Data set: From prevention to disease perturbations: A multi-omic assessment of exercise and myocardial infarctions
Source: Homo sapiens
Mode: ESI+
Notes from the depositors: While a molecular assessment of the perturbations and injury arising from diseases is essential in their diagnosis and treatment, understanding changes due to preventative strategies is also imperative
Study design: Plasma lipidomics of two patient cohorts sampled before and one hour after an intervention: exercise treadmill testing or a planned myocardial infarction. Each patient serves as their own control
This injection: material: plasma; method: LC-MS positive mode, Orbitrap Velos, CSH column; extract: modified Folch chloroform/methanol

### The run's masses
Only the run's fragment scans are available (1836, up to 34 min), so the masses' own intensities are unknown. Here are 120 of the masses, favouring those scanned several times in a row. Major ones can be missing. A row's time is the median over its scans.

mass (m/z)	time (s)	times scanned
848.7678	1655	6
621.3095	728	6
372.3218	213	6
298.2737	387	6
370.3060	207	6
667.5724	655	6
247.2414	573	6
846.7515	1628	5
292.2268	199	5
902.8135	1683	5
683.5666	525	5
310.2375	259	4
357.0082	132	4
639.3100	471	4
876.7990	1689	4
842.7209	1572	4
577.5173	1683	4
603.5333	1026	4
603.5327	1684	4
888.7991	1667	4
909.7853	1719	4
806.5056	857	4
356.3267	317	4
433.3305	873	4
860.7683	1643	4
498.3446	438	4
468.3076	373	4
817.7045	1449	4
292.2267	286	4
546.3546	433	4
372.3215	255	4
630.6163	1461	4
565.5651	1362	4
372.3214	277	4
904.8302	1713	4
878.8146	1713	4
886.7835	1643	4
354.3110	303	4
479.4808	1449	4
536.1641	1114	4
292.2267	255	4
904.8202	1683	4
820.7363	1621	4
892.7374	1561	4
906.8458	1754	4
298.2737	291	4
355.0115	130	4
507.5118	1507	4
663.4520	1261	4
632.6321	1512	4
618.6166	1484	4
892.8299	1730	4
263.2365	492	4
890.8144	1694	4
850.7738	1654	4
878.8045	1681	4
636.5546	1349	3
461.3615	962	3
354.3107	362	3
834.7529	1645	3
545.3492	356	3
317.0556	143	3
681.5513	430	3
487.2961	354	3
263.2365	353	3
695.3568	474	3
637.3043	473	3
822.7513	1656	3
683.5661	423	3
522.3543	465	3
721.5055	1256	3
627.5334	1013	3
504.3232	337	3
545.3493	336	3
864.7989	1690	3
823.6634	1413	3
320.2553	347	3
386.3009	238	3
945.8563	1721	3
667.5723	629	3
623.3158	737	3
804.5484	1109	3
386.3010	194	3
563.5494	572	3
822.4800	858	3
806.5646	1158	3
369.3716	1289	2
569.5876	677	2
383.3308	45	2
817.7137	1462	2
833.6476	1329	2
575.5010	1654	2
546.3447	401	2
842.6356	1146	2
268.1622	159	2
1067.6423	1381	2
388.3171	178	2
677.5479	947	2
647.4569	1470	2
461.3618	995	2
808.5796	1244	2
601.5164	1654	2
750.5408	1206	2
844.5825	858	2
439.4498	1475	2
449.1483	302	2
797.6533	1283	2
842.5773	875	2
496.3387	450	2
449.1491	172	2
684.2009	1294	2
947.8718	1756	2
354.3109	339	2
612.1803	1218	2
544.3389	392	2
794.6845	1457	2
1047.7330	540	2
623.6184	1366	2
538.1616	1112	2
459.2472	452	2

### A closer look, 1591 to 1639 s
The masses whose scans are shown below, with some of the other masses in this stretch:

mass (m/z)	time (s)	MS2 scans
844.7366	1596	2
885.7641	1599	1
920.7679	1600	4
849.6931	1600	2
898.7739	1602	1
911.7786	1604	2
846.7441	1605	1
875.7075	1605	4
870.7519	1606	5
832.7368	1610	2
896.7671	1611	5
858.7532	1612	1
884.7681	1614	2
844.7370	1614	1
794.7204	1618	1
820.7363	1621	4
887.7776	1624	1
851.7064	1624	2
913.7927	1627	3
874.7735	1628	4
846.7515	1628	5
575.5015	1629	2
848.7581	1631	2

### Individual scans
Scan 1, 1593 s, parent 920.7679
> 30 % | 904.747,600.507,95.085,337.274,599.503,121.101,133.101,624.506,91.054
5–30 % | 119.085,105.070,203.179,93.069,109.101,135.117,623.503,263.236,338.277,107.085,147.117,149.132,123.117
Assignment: Level 3: TG 56:8 | C59H98O6 | [M+NH4]+.

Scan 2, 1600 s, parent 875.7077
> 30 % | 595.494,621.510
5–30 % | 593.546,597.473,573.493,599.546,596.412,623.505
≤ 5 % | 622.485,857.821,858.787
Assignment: Best ion formula, uncertain: C55H96NaO6+.

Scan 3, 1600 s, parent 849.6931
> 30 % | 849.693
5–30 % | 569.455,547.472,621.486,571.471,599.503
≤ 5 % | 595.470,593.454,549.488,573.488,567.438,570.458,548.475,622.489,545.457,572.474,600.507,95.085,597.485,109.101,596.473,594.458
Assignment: Best ion formula, uncertain: C53H94NaO6+.

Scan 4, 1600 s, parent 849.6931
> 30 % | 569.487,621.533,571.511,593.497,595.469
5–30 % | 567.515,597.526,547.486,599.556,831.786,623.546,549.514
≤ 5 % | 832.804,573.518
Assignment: The ion is C53H94NaO6+. A better scan would help confirm this.

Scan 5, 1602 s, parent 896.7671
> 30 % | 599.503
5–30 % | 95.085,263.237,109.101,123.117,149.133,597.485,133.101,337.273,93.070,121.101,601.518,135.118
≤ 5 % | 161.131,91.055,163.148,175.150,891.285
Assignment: Lipid: TG 54:6 (C57H98O6, [M+NH4]+).

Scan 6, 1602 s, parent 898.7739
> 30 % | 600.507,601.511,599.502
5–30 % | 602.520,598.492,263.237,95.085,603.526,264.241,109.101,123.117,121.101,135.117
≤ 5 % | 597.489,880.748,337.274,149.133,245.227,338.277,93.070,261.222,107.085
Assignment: The ion is C57H102NO6+. The selected precursor is its M+2 isotope peak.

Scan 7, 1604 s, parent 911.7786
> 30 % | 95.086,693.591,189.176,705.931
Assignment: The ion is C57H103N2O6+. Another ion of the same compound would help confirm this.

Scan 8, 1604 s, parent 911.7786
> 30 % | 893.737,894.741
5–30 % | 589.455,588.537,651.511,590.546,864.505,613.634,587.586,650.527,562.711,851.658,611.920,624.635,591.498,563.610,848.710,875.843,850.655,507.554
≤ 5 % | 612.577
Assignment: The ion is C57H103N2O6+. Another ion of the same compound would help confirm this.

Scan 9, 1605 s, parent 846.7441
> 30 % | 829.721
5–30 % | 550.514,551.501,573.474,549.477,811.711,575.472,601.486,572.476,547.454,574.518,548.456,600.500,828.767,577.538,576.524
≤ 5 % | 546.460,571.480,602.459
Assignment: Losses from the precursor: NH3 to 829.721. Best ion formula, uncertain: C53H98NO6+. The selected precursor is its M+2 isotope peak.

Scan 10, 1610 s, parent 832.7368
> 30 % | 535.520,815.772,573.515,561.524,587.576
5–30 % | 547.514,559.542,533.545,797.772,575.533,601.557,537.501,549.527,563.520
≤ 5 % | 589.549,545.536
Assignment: Best ion formula, uncertain: C52H98NO6+.

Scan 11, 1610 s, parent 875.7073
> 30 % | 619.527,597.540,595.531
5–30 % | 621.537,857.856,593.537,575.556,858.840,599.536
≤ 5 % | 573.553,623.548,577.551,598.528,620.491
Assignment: C55H96NaO6+; most likely C55H96O6 as [M+Na]+. No structure assigned. Likely class: Glycerolipids. A better scan would help confirm this.

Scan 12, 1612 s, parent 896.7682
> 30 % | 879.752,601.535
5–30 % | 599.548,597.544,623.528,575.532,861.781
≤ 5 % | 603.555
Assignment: The ion is C57H102NO6+. A better scan would help confirm this.

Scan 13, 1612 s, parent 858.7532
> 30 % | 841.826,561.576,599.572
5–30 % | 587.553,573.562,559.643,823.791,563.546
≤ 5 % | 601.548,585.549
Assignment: Best ion formula, uncertain: C54H100NO6+. A better scan would help confirm this.

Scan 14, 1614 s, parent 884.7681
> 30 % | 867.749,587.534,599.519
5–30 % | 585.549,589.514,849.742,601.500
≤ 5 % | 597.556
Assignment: Best ion formula, uncertain: C56H102NO6+.

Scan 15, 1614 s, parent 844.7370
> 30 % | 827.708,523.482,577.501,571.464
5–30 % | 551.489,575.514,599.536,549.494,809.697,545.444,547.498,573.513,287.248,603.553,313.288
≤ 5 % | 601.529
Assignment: Best ion formula, uncertain: C53H98NO6+.

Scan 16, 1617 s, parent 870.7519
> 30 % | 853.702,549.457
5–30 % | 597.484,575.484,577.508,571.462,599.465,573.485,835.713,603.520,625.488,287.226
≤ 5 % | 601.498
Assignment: Comes out with scan 11, and the two masses fit one molecule, C55H96O6, as [M+Na]+ there and [M+NH4]+ here. That would make the ion C55H100NO6+.

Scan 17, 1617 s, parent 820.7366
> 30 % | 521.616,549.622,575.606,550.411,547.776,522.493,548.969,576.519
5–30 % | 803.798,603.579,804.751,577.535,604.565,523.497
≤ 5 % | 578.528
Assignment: Best ion formula, uncertain: C51H98NO6+. Some main peaks are unassigned, so the spectrum may be mixed.

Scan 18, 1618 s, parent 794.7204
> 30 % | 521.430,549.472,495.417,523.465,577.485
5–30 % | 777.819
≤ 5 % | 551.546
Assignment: The ion is C49H96NO6+. Some main peaks are unassigned, so the spectrum may be mixed.

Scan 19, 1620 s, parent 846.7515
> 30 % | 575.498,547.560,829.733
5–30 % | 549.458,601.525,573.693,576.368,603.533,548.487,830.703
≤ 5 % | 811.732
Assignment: Best ion formula, uncertain: C53H100NO6+. A better scan would help confirm this.

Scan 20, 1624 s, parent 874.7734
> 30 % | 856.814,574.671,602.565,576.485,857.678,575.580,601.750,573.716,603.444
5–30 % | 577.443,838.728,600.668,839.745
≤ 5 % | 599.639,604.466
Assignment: Best ion formula, uncertain: C55H102NO6+. The selected precursor is its M+2 isotope peak.

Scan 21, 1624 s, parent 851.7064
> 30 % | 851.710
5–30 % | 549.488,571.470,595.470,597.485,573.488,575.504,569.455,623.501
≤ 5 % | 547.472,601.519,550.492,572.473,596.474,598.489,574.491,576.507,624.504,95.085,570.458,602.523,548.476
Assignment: C53H96NaO6+; most likely C53H96O6 as [M+Na]+. No structure assigned. Likely class: Glycerolipids.

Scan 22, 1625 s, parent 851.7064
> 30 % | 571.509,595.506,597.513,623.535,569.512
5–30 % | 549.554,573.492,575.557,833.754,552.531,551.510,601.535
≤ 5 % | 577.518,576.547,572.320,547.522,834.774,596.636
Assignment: C53H96NaO6+; most likely C53H96O6 as [M+Na]+. No structure assigned. Likely class: Glycerolipids. A better scan would help confirm this.

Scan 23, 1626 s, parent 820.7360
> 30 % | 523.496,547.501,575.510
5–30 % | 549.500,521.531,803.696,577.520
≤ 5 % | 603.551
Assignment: The ion is C51H98NO6+. Likely class: Glycerolipids. A better scan would help confirm this.

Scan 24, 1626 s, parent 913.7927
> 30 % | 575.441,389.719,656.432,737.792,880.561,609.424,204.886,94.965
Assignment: Best ion formula, uncertain: C57H105N2O6+. Another ion of the same compound would help confirm this.

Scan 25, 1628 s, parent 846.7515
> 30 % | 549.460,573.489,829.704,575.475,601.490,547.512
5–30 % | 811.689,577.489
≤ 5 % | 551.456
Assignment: Appears at about the same time as scan 21, and together they fit one molecule, C53H96O6, as [M+Na]+ there and [M+NH4]+ here. That would make the ion C53H100NO6+.

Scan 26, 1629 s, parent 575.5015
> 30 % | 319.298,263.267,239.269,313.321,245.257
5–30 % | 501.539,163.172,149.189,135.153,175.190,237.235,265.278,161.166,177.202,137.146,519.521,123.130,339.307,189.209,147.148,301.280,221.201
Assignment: Best ion formula, uncertain: C37H67O4+.

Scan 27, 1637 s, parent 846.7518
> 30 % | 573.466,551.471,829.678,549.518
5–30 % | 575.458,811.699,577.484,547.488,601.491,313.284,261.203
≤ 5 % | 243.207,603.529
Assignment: This mass peaks at the same time as that of scan 21, and together they fit one molecule, C53H96O6, as [M+Na]+ there and [M+NH4]+ here. The ion is then C53H100NO6+.

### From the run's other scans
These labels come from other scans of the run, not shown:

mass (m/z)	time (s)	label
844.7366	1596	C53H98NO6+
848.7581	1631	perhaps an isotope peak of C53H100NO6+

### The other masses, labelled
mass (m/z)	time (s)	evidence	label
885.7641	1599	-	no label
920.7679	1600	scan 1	TG 56:8, C59H98O6 [M+NH4]+
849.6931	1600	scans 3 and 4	tentatively C53H94NaO6+
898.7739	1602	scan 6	perhaps an isotope peak of C57H102NO6+
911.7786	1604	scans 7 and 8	probably C57H103N2O6+
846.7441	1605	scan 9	perhaps an isotope peak of C53H98NO6+
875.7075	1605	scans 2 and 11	probably C55H96O6 [M+Na]+
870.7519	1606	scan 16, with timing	probably [M+NH4]+ of the molecule that gives 875.7075 (C55H96O6)
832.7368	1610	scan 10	tentatively C52H98NO6+
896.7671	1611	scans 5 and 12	TG 54:6, C57H98O6 [M+NH4]+
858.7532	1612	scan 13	tentatively C54H100NO6+
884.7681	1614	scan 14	tentatively C56H102NO6+
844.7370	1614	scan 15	tentatively C53H98NO6+
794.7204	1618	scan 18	probably C49H96NO6+ (the spectrum may be mixed)
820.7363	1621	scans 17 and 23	tentatively C51H98NO6+ (the spectrum may be mixed)
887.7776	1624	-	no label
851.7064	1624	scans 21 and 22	probably C53H96O6 [M+Na]+
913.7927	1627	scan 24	tentatively C57H105N2O6+
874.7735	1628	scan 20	perhaps an isotope peak of C55H102NO6+
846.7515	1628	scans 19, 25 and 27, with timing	probably [M+NH4]+ of the molecule that gives 851.7064 (C53H96O6)
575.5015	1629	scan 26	tentatively C37H67O4+

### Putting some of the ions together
- At 1605 s, 2 masses probably come from one molecule, C55H96O6: 875.7075 [M+Na]+ and 870.7519 [M+NH4]+.
- At 1624 s, 2 masses probably come from one molecule, C53H96O6: 851.7064 [M+Na]+ and 846.7515 [M+NH4]+.